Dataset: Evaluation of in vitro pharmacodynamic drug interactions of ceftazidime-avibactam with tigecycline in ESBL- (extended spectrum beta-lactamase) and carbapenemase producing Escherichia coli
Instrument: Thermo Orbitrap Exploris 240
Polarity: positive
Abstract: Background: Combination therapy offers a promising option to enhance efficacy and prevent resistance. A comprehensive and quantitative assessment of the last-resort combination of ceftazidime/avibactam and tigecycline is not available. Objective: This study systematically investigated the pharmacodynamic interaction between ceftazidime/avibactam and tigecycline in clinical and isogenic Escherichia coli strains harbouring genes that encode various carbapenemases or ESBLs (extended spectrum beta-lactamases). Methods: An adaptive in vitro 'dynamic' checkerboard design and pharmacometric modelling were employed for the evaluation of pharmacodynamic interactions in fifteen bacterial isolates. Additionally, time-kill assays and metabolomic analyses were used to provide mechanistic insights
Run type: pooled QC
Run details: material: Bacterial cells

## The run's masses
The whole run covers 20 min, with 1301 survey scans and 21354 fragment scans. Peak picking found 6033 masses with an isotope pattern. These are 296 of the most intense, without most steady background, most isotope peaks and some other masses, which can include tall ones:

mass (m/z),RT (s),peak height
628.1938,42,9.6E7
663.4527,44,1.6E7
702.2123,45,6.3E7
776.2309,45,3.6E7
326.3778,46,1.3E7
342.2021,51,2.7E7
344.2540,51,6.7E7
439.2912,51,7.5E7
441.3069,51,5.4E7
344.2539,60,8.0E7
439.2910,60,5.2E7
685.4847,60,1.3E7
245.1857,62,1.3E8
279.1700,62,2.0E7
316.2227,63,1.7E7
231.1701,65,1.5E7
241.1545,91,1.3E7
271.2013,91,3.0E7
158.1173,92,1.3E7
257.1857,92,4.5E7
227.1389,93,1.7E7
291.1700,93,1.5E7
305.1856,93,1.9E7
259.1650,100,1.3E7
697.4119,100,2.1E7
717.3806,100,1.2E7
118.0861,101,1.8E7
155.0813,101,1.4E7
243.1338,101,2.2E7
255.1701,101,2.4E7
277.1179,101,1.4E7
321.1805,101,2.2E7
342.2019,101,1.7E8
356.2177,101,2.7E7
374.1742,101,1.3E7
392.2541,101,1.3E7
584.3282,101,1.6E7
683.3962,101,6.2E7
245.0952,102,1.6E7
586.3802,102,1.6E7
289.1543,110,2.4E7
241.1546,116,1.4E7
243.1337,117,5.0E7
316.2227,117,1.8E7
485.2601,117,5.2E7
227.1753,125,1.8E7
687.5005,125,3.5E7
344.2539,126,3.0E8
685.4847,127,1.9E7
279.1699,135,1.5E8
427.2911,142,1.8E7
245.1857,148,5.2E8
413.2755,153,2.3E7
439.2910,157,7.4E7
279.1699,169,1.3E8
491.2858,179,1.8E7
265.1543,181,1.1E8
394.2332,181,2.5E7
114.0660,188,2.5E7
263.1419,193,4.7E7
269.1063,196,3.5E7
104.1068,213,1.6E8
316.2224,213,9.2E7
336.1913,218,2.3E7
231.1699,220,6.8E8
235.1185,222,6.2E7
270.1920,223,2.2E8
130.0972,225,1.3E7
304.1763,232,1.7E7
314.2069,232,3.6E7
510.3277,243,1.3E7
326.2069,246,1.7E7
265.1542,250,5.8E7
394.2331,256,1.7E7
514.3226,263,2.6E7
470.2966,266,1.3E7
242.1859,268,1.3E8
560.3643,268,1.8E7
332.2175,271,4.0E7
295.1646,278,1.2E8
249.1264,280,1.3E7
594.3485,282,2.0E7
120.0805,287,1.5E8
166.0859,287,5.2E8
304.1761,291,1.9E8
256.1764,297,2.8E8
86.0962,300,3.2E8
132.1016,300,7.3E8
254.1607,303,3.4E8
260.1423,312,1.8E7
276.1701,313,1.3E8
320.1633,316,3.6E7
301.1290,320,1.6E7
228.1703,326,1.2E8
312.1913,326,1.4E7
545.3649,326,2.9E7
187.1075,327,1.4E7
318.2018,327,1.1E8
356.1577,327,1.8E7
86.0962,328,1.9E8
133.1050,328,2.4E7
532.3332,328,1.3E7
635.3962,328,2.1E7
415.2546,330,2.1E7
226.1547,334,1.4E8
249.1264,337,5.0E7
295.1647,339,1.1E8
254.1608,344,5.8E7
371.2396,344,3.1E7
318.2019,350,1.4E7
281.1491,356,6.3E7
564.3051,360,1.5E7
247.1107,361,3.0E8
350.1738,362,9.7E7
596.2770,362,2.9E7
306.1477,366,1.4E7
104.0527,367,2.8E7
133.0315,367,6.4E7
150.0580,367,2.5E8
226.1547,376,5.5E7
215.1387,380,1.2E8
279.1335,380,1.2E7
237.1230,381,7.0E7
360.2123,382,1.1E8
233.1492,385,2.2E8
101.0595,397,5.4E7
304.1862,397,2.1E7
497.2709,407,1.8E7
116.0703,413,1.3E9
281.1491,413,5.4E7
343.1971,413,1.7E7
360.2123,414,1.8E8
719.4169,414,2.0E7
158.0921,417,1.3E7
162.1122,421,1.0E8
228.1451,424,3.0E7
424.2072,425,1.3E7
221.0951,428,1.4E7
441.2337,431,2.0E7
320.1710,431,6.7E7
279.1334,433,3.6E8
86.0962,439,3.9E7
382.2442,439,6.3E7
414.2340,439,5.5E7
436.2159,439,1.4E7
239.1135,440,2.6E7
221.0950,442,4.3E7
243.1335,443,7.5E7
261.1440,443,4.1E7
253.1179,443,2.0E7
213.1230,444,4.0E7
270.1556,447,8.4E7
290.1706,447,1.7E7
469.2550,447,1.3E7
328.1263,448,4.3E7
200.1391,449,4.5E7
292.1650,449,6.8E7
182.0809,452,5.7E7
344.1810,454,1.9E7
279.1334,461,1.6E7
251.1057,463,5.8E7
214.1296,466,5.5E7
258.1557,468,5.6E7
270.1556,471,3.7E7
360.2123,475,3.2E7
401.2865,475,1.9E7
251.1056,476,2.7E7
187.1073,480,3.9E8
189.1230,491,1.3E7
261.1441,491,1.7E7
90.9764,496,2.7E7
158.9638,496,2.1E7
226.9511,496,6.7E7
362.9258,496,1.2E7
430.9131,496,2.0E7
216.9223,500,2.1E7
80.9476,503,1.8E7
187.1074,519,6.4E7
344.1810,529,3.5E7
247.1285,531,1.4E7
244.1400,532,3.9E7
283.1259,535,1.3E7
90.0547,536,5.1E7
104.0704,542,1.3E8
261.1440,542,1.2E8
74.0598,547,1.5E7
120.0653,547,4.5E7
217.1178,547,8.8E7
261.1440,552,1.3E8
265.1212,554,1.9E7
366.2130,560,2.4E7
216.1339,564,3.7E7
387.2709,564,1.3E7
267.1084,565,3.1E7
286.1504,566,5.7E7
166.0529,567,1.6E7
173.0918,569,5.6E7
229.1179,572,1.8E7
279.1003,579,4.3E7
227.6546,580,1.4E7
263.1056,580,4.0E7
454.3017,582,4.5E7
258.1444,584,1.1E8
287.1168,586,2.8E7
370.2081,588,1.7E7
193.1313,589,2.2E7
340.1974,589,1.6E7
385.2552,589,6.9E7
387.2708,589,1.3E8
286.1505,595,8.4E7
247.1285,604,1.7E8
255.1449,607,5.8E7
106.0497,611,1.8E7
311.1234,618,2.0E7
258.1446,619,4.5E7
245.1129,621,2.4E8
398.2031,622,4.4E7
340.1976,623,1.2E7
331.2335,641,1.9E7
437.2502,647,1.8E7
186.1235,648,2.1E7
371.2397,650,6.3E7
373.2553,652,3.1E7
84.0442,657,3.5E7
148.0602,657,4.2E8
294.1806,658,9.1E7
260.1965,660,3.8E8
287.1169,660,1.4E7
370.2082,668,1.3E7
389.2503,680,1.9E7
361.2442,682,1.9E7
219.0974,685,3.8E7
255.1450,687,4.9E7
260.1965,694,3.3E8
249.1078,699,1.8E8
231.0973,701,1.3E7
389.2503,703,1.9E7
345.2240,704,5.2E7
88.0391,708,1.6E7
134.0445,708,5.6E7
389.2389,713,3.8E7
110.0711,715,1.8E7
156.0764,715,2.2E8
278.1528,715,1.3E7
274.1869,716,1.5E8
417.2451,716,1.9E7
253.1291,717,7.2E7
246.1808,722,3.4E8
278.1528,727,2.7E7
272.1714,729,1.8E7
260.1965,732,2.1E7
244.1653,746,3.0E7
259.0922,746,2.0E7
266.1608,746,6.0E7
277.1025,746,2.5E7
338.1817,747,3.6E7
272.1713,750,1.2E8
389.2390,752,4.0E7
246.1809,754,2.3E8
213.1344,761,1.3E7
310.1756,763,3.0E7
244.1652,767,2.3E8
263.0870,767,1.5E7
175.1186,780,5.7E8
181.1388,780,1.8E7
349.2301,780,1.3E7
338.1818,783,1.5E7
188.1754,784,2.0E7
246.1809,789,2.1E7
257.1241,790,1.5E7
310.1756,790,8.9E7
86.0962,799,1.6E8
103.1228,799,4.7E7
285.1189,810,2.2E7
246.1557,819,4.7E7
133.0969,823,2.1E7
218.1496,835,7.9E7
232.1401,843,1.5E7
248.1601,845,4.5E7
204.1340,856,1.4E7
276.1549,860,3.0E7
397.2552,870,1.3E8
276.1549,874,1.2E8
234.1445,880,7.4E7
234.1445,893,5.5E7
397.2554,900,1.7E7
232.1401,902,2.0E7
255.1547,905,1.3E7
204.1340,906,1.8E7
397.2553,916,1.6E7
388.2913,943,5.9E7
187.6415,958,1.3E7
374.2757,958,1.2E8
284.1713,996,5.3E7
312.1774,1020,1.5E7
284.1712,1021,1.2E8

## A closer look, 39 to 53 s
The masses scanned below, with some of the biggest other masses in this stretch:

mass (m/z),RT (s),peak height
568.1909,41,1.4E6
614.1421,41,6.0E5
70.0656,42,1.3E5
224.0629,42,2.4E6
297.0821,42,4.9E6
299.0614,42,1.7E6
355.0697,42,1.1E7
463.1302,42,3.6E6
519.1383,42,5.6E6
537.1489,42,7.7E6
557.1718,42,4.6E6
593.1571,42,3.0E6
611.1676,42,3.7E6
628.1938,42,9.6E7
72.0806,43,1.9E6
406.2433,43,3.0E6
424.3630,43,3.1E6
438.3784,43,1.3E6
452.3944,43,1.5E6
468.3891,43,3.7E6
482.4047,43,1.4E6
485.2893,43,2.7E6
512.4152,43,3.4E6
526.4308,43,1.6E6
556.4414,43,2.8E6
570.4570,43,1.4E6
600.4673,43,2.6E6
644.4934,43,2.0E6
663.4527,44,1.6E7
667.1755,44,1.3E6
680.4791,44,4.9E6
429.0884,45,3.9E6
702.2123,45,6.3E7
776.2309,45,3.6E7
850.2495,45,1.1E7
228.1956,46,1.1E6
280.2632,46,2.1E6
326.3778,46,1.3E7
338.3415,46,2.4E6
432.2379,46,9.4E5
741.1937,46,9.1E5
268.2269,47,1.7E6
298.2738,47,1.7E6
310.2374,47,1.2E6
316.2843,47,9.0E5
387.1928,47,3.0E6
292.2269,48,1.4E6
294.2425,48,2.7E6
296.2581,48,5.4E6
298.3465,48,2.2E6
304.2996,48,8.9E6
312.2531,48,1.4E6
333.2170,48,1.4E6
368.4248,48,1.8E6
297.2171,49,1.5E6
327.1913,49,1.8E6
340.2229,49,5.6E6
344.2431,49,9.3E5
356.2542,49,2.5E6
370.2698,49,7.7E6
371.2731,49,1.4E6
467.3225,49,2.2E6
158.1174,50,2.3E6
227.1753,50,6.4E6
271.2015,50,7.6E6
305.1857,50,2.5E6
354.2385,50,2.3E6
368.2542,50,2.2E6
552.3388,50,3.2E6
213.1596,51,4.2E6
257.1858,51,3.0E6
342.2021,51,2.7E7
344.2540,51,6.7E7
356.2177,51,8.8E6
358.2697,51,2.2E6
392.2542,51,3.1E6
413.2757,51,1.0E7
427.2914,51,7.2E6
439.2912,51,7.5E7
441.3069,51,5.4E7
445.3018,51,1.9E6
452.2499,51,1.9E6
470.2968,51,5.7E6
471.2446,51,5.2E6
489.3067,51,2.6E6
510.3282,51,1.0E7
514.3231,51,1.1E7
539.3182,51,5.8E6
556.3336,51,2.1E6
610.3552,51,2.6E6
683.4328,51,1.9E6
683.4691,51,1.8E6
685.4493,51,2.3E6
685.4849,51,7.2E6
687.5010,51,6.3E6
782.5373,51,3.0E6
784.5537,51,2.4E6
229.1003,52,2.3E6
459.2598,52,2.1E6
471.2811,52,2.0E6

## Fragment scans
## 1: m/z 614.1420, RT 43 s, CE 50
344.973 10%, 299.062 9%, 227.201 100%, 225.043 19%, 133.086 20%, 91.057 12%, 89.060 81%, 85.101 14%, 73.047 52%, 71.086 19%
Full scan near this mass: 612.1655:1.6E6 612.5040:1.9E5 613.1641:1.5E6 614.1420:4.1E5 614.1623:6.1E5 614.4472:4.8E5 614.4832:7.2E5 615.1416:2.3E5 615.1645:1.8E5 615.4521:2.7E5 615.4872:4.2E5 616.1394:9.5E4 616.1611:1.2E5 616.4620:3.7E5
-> Small ions: 133.086 C6H13O3+, 89.060 C4H9O2+, 85.101 C6H13+, 71.086 C5H11+. Commonly read as 133.086 (polyethylene glycol unit), 89.060 (polyethylene glycol unit), though other structures fit. Formula: undetermined. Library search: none. The spectrum may be mixed.

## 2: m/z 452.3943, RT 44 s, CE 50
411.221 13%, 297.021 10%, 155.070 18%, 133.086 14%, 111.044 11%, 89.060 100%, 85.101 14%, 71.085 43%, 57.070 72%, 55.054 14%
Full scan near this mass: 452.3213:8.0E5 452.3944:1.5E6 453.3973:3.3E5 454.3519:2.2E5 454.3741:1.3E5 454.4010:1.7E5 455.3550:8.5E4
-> Likely formula C24H50O6 ([M+NH4]+, ion C24H54NO6+).
Structure candidates for C24H50O6 [M+NH4]+, most likely first:
- CCCCCCCCCCCCCCOCCOCCOCCOCCOCCO, p=0.46
- none of these, p=0.54
Fragment ions:
- 55.054 C4H7+
- 57.070 C4H9+
- 71.085 C5H11+
- 85.101 C6H13+
- 111.044 C6H7O2+
- 155.070 C8H11O3+

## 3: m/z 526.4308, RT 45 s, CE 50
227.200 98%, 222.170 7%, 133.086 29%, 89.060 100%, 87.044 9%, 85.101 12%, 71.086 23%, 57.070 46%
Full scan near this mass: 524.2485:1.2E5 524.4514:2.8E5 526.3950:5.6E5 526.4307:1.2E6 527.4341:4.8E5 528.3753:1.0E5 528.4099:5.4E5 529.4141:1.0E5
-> Likely formula C27H56O8 ([M+NH4]+, ion C27H60NO8+). Class: Organooxygen compounds.
Structure candidates for C27H56O8 [M+NH4]+, most likely first:
- CCCCCCCCCCCCCOCCOCCOCCOCCOCCOCCOCCO, p=0.45
- CC(C)CCCCCCCCCCOCCOCCOCCOCCOCCOCCOCCO, p=0.08
- CCCCCCCCCCCOCCOCCOCCOCCOCCOCCOCCOCC (in silico), p=0.04
- CCCCCCCCCCCCOCC(C)OCCOCCOCCOCCOCCOCCO, p=0.03
- none of these, p=0.40
Fragment ions:
- 57.070 C4H9+
- 71.086 C5H11+
- 85.101 C6H13+
- 87.044 C4H7O2+
- 222.170 C10H24NO4+
- 227.200 C14H27O2+

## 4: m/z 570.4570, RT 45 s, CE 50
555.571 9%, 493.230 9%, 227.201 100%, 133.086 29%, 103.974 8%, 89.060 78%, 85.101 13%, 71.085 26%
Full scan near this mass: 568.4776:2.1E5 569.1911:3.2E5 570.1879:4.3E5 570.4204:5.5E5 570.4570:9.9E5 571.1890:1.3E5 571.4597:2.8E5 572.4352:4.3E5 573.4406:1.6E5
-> Likely formula C29H60O9 ([M+NH4]+, ion C29H64NO9+). Class: Organooxygen compounds. This scan alone may not settle the call.
Structure candidates for C29H60O9 [M+NH4]+, most likely first:
- CCCCCCCCCCCCCOCCOCCOCCOCCOCCOCCOCCOCCO, p=0.29
- CC(C)CCCCCCCCCCOCCOCCOCCOCCOCCOCCOCCOCCO, p=0.04
- CCCCCCCCCCCOCCOCCOCCOCCOCCOCCOCCOCCOCC (in silico), p=0.04
- CCCCCCCCCCOCCOCCOCCOCCOCCOCCOCCOCCOC(C)C, p=0.03
- none of these, p=0.60
Fragment ions:
- 71.085 C5H11+
- 85.101 C6H13+
- 89.060 C4H9O2+
- 133.086 C6H13O3+
- 227.201 C14H27O2+

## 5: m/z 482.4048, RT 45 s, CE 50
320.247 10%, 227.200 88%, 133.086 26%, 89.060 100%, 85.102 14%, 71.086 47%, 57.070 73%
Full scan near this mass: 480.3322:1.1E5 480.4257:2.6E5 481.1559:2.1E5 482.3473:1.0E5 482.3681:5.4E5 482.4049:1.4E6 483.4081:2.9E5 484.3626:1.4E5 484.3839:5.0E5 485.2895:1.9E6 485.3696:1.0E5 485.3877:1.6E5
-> Likely formula C25H52O7 ([M+NH4]+, ion C25H56NO7+). Class: Organooxygen compounds.
Structure candidates for C25H52O7 [M+NH4]+, most likely first:
- CCCCCCCCCCCCCOCCOCCOCCOCCOCCOCCO, p=0.48
- CC(C)CCCCCCCCCCOCCOCCOCCOCCOCCOCCO, p=0.07
- none of these, p=0.45
Fragment ions:
- 57.070 C4H9+
- 71.086 C5H11+
- 85.102 C6H13+
- 227.200 C14H27O2+

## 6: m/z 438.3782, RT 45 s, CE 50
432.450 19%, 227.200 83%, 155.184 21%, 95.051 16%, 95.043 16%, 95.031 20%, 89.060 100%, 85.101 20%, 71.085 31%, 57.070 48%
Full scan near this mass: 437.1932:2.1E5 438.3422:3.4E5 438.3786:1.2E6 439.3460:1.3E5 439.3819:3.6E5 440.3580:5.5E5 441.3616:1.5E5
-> Likely formula C23H48O6 ([M+NH4]+, ion C23H52NO6+). Class: Organooxygen compounds.
Fragment ions:
- 57.070 C4H9+
- 71.085 C5H11+
- 85.101 C6H13+
- 227.200 C14H27O2+

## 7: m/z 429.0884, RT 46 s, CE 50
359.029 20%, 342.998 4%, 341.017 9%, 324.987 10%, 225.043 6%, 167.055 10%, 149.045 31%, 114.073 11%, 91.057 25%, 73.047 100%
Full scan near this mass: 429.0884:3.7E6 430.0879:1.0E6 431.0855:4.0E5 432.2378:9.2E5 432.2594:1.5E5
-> Reads as siloxane background ion.

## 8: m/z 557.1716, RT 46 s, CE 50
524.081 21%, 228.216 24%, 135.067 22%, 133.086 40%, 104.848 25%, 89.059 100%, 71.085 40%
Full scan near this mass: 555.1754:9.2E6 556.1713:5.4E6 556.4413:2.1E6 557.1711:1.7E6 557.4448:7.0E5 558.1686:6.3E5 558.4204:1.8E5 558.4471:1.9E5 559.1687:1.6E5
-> Small ions: 135.067 C6H7N4+, 133.086 C6H13O3+, 89.059 C4H9O2+, 71.085 C5H11+. Commonly read as 133.086 (polyethylene glycol unit), 89.059 (polyethylene glycol unit), though other structures fit. Formula: undetermined. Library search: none.

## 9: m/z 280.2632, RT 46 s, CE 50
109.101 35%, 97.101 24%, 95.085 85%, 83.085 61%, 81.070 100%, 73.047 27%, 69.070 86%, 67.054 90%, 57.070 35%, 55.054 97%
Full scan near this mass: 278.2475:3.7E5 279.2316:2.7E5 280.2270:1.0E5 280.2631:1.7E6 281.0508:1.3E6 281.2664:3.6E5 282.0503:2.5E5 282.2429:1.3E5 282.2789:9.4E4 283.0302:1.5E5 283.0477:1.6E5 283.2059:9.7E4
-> A weak lead: FA 18:2 amide, C18H33NO, [M+H]+.
Fragment ions:
- 55.054 C4H7+
- 57.070 C4H9+
- 67.054 C5H7+
- 69.070 C5H9+
- 81.070 C6H9+
- 83.085 C6H11+
- 95.085 C7H11+
- 97.101 C7H13+
- 109.101 C8H13+

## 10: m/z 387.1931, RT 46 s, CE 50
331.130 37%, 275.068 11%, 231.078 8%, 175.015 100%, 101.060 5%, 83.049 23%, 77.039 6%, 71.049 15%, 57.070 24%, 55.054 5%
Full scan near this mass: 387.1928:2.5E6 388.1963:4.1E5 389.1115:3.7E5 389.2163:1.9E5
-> Tentative composition C21H27N2O5+.

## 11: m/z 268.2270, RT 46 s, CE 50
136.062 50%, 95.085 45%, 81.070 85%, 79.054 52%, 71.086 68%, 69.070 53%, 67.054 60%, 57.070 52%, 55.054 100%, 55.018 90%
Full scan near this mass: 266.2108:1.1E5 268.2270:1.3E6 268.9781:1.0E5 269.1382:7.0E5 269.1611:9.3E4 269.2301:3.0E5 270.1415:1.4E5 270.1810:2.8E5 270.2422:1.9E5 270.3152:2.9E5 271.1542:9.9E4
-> The ion is C16H30NO2+.
Fragment ions:
- 55.018 C3H3O+
- 55.054 C4H7+
- 57.070 C4H9+
- 67.054 C5H7+
- 69.070 C5H9+
- 71.086 C5H11+
- 79.054 C6H7+
- 81.070 C6H9+
- 95.085 C7H11+

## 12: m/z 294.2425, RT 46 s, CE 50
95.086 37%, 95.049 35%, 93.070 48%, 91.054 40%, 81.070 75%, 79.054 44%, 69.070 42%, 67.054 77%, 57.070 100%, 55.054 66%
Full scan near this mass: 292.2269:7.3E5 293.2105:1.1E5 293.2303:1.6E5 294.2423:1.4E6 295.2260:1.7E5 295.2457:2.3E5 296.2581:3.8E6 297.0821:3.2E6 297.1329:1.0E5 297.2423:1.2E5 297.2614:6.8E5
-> The ion is C18H32NO2+.
Fragment ions:
- 55.054 C4H7+
- 57.070 C4H9+
- 67.054 C5H7+
- 69.070 C5H9+
- 79.054 C6H7+
- 81.070 C6H9+
- 91.054 C7H7+
- 93.070 C7H9+
- 95.049 C6H7O+
- 95.086 C7H11+

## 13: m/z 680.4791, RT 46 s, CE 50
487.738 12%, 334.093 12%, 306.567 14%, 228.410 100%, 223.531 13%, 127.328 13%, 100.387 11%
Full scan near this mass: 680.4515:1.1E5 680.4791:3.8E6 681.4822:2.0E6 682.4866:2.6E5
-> Tentative composition C42H67NO4P+. This scan alone may not settle the call. Much of the strong signal is not assigned to this ion.

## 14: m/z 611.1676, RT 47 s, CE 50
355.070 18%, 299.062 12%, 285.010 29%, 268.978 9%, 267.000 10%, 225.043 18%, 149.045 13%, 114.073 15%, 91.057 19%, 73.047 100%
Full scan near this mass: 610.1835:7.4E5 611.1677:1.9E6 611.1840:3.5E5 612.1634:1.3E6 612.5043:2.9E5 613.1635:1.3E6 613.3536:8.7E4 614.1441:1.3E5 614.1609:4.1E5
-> Reads as siloxane background ion.

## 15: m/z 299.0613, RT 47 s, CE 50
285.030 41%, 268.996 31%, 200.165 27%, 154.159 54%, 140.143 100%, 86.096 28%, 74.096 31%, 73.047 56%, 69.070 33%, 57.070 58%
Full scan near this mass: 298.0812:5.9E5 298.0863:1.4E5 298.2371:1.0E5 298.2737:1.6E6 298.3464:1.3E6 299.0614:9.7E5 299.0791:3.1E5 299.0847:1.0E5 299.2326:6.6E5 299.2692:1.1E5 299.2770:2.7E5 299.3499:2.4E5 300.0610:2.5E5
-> Small ions: 86.096 C5H12N+, 74.096 C4H12N+, 69.070 C5H9+, 57.070 C4H9+. Commonly read as 86.096 (leucine or isoleucine immonium), though other structures fit. Formula: undetermined. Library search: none. The spectrum may be mixed.

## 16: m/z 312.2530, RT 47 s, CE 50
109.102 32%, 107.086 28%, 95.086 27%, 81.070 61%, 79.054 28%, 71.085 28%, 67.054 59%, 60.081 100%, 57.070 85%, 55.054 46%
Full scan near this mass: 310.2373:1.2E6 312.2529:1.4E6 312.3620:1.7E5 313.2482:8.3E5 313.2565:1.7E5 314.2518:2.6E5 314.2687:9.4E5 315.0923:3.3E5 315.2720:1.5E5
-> The ion is C18H34NO3+.
Fragment ions:
- 55.054 C4H7+
- 57.070 C4H9+
- 60.081 C3H10N+
- 67.054 C5H7+
- 71.085 C5H11+
- 79.054 C6H7+
- 81.070 C6H9+
- 95.086 C7H11+
- 107.086 C8H11+
- 109.102 C8H13+

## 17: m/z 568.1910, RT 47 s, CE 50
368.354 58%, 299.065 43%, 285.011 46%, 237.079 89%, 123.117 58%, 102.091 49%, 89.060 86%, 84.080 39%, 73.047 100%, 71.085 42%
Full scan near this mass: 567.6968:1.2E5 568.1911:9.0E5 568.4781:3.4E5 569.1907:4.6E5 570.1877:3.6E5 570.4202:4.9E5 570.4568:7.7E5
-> Reads as siloxane background ion. This scan alone may not settle the call.

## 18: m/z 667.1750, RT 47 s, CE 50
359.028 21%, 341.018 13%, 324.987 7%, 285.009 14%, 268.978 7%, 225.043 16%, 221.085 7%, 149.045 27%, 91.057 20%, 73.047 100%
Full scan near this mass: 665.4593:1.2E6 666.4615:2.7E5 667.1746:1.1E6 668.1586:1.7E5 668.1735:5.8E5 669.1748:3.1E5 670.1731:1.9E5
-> Reads as siloxane background ion.

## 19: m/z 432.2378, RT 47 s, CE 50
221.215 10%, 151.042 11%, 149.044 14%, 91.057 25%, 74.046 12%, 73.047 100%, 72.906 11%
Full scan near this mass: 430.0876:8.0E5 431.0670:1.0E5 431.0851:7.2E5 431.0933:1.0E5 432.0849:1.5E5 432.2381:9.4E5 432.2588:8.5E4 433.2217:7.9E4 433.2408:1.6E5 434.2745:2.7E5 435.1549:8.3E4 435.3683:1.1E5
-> Reads as siloxane background ion.

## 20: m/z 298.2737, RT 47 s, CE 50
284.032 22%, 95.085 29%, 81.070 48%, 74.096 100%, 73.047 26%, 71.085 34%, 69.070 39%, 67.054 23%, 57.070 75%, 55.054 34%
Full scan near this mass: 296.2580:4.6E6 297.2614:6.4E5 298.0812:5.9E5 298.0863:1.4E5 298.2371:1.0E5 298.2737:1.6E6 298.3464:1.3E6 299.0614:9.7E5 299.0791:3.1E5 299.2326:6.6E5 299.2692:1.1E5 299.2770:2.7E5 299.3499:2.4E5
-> The ion is C18H36NO2+.
Fragment ions:
- 55.054 C4H7+
- 57.070 C4H9+
- 67.054 C5H7+
- 69.070 C5H9+
- 71.085 C5H11+
- 81.070 C6H9+
- 95.085 C7H11+

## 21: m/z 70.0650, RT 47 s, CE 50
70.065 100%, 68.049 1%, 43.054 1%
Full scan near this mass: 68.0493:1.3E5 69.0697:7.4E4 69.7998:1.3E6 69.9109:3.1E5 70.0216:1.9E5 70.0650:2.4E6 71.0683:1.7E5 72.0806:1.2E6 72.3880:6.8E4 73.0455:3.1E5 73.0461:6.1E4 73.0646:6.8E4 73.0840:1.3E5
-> The ion is C4H8N+. Possibly formed in the source.
Fragment ions:
- 43.054 C3H7+ loss of HCN
- 70.065 C4H8N+ (precursor)

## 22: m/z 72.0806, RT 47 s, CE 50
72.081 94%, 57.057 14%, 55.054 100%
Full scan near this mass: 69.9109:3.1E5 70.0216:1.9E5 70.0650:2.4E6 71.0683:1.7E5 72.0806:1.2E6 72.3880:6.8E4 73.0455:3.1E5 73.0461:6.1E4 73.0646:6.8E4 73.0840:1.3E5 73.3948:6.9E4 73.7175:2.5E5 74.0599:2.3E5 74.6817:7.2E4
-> The ion is C4H10N+.
Fragment ions:
- 55.054 C4H7+ loss of NH3
- 72.081 C4H10N+ (precursor)

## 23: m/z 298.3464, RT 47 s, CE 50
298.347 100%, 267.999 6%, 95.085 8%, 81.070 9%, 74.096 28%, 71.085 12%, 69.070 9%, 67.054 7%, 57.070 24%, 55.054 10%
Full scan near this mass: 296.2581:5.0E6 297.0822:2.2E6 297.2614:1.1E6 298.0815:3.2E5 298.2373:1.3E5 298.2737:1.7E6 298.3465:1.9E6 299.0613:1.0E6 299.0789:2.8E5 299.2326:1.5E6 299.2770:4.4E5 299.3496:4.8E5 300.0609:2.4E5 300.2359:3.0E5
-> The ion is C20H44N+.
Structure candidates for C20H44N [M]+, most likely first:
- Ethyl-hexadecyl-dimethylammonium, CCCCCCCCCCCCCCCC[N+](C)(C)CC, p=0.15
- none of these, p=0.85
Fragment ions:
- 55.054 C4H7+
- 57.070 C4H9+
- 69.070 C5H9+
- 71.085 C5H11+
- 74.096 C4H12N+
- 298.347 C20H44N+ (precursor)

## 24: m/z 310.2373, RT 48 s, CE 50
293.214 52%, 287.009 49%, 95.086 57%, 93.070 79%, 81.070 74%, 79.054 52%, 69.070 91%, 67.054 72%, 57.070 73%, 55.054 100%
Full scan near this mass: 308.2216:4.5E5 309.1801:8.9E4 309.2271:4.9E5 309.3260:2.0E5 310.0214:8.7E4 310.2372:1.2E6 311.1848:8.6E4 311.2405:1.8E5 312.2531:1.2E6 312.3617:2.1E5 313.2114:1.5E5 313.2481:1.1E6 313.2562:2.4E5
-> Likely formula C18H28O3 ([M+NH4]+, ion C18H32NO3+).
Fragment ions:
- 55.054 C4H7+
- 57.070 C4H9+
- 67.054 C5H7+
- 69.070 C5H9+
- 79.054 C6H7+
- 81.070 C6H9+
- 93.070 C7H9+
- 95.086 C7H11+

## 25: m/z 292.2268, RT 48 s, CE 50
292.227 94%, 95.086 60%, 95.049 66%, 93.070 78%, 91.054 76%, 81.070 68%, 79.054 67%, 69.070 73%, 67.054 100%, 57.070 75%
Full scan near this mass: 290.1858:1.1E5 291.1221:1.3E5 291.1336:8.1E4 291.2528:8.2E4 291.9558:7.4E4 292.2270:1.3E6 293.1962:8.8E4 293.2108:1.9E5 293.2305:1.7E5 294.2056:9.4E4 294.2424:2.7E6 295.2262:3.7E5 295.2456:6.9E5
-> The ion is C18H30NO2+.
Fragment ions:
- 57.070 C4H9+
- 67.054 C5H7+
- 69.070 C5H9+
- 79.054 C6H7+
- 81.070 C6H9+
- 91.054 C7H7+
- 93.070 C7H9+
- 95.049 C6H7O+
- 95.086 C7H11+
- 292.227 C18H30NO2+ (precursor)

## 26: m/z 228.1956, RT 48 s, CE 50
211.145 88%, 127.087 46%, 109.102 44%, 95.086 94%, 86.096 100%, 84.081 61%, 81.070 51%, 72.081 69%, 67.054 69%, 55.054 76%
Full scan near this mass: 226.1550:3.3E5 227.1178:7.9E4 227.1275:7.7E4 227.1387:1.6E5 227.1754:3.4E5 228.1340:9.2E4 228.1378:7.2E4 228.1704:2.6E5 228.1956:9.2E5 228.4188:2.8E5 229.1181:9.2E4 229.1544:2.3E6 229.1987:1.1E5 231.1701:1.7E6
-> Likely formula C13H25NO2 ([M+H]+, ion C13H26NO2+).
Structure candidates for C13H25NO2 [M+H]+, most likely first:
- 13-aminotridec-8-enoic acid, NCCCCC=CCCCCCCC(=O)O, p=0.29
- 2-aminotridec-12-enoic acid, C=CCCCCCCCCCC(N)C(=O)O, p=0.04
- 12-oxotridecanamide, CC(=O)CCCCCCCCCCC(N)=O, p=0.03
- none of these, p=0.64
Fragment ions:
- 55.054 C4H7+
- 67.054 C5H7+
- 72.081 C4H10N+
- 81.070 C6H9+
- 84.081 C5H10N+
- 86.096 C5H12N+
- 95.086 C7H11+
- 109.102 C8H13+

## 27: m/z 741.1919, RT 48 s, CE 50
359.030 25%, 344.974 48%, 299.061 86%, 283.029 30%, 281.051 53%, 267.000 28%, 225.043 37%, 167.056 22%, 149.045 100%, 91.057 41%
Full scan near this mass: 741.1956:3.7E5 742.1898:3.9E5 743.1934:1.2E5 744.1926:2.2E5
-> Small ions: 149.045 C5H9O5+. Formula: undetermined. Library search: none.

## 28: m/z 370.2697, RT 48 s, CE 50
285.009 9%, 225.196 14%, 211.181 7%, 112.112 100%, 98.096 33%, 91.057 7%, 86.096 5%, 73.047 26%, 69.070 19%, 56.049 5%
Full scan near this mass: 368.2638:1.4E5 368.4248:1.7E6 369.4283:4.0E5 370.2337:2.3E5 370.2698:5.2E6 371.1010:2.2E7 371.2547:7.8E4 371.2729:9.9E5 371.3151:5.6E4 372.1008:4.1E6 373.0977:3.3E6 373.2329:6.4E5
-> Likely formula C19H35N3O4 ([M+H]+, ion C19H36N3O4+).
Fragment ions:
- 56.049 C3H6N+
- 69.070 C5H9+
- 86.096 C5H12N+
- 98.096 C6H12N+
- 112.112 C7H14N+
- 211.181 C12H23N2O+
- 225.196 C13H25N2O+

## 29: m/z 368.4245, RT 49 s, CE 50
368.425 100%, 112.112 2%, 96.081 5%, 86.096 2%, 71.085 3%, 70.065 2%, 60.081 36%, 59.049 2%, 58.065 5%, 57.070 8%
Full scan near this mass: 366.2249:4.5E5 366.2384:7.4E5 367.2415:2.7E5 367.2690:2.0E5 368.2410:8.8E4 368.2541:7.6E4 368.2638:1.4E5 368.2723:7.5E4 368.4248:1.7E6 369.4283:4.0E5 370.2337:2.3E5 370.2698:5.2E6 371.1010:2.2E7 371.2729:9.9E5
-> The ion is C25H54N+. Class: Organonitrogen compounds.
Fragment ions:
- 57.070 C4H9+
- 58.065 C3H8N+
- 60.081 C3H10N+
- 71.085 C5H11+
- 86.096 C5H12N+
- 368.425 C25H54N+ (precursor)

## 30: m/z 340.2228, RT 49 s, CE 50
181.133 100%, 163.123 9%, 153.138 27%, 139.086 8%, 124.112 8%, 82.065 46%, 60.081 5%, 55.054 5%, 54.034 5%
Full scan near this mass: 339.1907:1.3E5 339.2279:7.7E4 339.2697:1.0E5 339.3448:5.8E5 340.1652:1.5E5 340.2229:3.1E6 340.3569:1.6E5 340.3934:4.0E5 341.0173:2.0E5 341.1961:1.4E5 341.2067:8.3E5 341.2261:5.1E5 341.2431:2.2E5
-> Tentative composition C17H30N3O4+. Class: Carboxylic acids and derivatives.
Fragment ions:
- 54.034 C3H4N+
- 55.054 C4H7+
- 60.081 C3H10N+
- 82.065 C5H8N+
- 124.112 C8H14N+
- 139.086 C7H11N2O+
- 153.138 C9H17N2+
- 163.123 C10H15N2+
- 181.133 C10H17N2O+

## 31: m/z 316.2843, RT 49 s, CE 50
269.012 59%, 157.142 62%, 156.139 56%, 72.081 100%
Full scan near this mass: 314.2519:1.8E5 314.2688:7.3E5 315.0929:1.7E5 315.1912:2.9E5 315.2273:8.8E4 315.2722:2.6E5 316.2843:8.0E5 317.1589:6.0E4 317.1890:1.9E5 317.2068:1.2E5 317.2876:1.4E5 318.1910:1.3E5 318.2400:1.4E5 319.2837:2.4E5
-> The ion is C18H38NO3+.
Structure candidates for C18H34O3 [M+NH4]+, most likely first:
- FA 18:1+1O, CCCCCCCCC1OC1CCCCCCCC(=O)O, p=0.14
- none of these, p=0.86
Fragment ions:
- 72.081 C4H10N+
- 156.139 C9H18NO+

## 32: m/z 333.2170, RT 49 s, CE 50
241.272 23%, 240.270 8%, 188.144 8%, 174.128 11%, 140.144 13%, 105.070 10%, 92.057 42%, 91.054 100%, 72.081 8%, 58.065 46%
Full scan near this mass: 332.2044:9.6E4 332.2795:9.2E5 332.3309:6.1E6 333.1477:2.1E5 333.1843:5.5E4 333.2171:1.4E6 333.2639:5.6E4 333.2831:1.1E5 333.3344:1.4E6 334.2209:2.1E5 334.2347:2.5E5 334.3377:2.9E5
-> Tentative composition C19H29N2O3+. The spectrum may be mixed.
Fragment ions:
- 58.065 C3H8N+
- 72.081 C4H10N+
- 91.054 C7H7+
- 105.070 C8H9+
- 140.144 C9H18N+
- 174.128 C12H16N+
- 188.144 C13H18N+

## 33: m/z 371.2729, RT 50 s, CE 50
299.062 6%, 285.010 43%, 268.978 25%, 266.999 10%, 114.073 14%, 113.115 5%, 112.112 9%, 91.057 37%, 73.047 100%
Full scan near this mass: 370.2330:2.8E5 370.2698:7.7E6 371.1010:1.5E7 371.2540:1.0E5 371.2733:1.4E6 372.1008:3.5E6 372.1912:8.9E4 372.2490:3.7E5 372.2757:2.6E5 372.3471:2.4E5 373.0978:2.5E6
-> The ion is C19H36N3O4+. What was isolated is the M+1 isotope of that ion. The spectrum may be mixed.

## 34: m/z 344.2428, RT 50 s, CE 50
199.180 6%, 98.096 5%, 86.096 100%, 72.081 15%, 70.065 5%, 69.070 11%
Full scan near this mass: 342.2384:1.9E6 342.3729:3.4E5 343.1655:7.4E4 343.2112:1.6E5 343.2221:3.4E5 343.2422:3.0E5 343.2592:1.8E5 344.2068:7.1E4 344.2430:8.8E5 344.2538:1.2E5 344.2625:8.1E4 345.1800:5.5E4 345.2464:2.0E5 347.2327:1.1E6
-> The ion is C18H34NO5+. This scan alone may not settle the call.
Structure candidates for C18H33NO5 [M+H]+, most likely first:
- CC(C)CC(NC(=O)CCCCCCCCCCC(=O)O)C(=O)O (in silico), p=0.10
- CCC(C)C(NC(=O)CC1CCC(O)C1CCCC(C)O)C(=O)O, p=0.03
- none of these, p=0.87
Fragment ions:
- 69.070 C5H9+
- 70.065 C4H8N+
- 72.081 C4H10N+
- 86.096 C5H12N+
- 98.096 C6H12N+

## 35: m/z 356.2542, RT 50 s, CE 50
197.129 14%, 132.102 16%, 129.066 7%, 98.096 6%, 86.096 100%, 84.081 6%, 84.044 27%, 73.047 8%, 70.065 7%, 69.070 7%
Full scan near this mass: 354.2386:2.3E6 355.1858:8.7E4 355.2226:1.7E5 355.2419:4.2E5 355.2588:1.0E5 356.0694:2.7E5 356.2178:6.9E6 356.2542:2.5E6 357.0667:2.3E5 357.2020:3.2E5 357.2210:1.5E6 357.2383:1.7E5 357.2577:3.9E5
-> Tentative composition C18H34N3O4+. The spectrum may be mixed.
Fragment ions:
- 69.070 C5H9+
- 70.065 C4H8N+
- 84.044 C4H6NO+
- 84.081 C5H10N+
- 86.096 C5H12N+
- 98.096 C6H12N+
- 129.066 C5H9N2O2+
- 132.102 C6H14NO2+
- 197.129 C10H17N2O2+

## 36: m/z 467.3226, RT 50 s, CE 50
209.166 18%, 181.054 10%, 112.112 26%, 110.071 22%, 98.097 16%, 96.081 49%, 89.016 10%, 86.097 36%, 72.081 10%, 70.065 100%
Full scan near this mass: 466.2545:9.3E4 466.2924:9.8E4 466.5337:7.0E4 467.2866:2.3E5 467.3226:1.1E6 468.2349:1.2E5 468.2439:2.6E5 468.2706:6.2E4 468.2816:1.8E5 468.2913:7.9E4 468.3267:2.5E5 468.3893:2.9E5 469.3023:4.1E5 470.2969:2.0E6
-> Small ions: 112.112 C7H14N+, 110.071 C5H8N3+, 98.097 C6H12N+, 96.081 C6H10N+, 86.097 C5H12N+, 72.081 C4H10N+, 70.065 C4H8N+. Commonly read as 110.071 (histidine immonium), 86.097 (leucine or isoleucine immonium), 70.065 (proline immonium), though other structures fit. Tentative formulas, best first: C24H43N4O5+ 0.31. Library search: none.

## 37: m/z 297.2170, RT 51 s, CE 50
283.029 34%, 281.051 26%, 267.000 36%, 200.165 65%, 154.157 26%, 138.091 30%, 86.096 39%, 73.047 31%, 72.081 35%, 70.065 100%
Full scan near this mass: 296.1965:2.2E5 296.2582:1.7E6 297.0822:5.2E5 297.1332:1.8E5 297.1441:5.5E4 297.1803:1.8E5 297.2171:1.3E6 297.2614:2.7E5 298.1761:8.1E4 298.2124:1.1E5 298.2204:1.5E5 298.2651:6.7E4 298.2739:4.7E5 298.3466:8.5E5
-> Tentative composition C16H29N2O3+. Class: Carboxylic acids and derivatives.
Fragment ions:
- 70.065 C4H8N+
- 72.081 C4H10N+
- 86.096 C5H12N+
- 138.091 C8H12NO+
- 200.165 C11H22NO2+ loss of C5H7NO

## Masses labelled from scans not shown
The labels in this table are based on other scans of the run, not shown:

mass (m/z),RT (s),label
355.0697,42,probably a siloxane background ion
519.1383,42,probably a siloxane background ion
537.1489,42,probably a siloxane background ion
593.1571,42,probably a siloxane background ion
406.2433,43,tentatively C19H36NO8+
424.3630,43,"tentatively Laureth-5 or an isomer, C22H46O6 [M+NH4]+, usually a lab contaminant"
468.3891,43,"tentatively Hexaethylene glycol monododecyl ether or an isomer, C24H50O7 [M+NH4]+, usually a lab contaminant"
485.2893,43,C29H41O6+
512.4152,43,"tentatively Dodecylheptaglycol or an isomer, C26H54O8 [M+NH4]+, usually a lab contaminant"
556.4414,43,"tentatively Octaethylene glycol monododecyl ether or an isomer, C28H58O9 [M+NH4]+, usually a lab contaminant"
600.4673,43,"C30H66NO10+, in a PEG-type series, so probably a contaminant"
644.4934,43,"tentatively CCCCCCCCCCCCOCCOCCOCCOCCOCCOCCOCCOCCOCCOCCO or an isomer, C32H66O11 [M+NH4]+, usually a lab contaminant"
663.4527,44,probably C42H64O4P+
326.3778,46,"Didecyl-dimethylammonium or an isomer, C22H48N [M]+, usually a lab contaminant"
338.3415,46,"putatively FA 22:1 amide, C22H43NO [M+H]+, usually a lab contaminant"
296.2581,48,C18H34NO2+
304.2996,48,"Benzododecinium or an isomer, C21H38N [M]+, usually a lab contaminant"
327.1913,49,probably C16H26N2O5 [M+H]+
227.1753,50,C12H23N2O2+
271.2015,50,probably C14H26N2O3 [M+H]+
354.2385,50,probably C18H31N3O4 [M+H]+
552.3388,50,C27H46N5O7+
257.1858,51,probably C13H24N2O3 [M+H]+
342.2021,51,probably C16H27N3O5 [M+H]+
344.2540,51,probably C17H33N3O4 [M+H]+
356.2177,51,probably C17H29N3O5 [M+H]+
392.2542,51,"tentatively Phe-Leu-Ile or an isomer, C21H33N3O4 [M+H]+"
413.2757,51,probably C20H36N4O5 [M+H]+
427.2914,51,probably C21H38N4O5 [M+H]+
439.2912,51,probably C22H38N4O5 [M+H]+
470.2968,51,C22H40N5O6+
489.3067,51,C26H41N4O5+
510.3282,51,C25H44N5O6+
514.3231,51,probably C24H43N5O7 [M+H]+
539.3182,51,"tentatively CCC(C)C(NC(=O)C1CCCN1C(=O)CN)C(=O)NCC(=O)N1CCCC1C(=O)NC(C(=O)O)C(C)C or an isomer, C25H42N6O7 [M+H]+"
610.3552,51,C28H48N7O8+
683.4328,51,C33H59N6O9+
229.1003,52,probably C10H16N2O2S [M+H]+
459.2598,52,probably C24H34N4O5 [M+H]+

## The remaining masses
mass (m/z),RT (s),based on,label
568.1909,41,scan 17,probably a siloxane background ion
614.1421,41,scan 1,not assigned
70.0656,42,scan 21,C4H8N+
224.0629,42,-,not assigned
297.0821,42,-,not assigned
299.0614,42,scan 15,not assigned
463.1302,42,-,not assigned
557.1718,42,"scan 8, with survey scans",probably an isotope peak of 554.1753
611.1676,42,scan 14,probably a siloxane background ion
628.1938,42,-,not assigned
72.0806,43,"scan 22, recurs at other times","C4H10N+ (perhaps background, or a peak's tail)"
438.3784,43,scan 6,probably C23H48O6 [M+NH4]+
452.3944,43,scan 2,probably C24H50O6 [M+NH4]+
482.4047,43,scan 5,probably C25H52O7 [M+NH4]+
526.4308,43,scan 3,probably C27H56O8 [M+NH4]+
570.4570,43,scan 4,probably C29H60O9 [M+NH4]+
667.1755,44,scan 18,probably a siloxane background ion
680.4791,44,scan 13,tentatively C42H67NO4P+ (the spectrum may be mixed)
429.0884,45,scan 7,probably a siloxane background ion
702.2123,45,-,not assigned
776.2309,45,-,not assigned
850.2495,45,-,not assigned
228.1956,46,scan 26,probably C13H25NO2 [M+H]+
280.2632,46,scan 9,"tentatively FA 18:2 amide, C18H33NO [M+H]+"
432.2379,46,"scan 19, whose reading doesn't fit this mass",not assigned
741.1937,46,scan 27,not assigned
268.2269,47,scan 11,C16H30NO2+
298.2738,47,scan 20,C18H36NO2+
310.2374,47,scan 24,probably C18H28O3 [M+NH4]+
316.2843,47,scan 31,C18H38NO3+
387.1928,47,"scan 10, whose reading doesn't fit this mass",not assigned
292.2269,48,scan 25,C18H30NO2+
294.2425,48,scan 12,C18H32NO2+
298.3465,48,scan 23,C20H44N+
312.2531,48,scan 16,C18H34NO3+
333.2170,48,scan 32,tentatively C19H29N2O3+ (the spectrum may be mixed)
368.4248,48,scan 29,C25H54N+
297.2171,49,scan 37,tentatively C16H29N2O3+
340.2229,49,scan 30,tentatively C17H30N3O4+
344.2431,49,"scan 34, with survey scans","probably an isotope peak of 342.2384, and not the ion that its scan alone suggests"
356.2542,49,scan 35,tentatively C18H34N3O4+ (the spectrum may be mixed)
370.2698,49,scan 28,probably C19H35N3O4 [M+H]+
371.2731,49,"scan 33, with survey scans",probably an isotope peak of 370.2698
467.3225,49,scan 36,not assigned
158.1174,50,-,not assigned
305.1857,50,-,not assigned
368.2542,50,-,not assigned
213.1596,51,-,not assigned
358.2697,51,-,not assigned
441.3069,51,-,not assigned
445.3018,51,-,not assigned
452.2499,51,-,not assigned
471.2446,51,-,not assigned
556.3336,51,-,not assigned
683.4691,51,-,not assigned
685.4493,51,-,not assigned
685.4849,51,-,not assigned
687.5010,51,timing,probably [2M+H]+ of the molecule that gives 344.2540 (C17H33N3O4)
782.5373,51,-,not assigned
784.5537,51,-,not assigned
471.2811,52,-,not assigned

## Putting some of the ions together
- At 51 s, 2 masses probably come from one molecule, C17H33N3O4: 344.2540 [M+H]+ and 687.5010 [2M+H]+.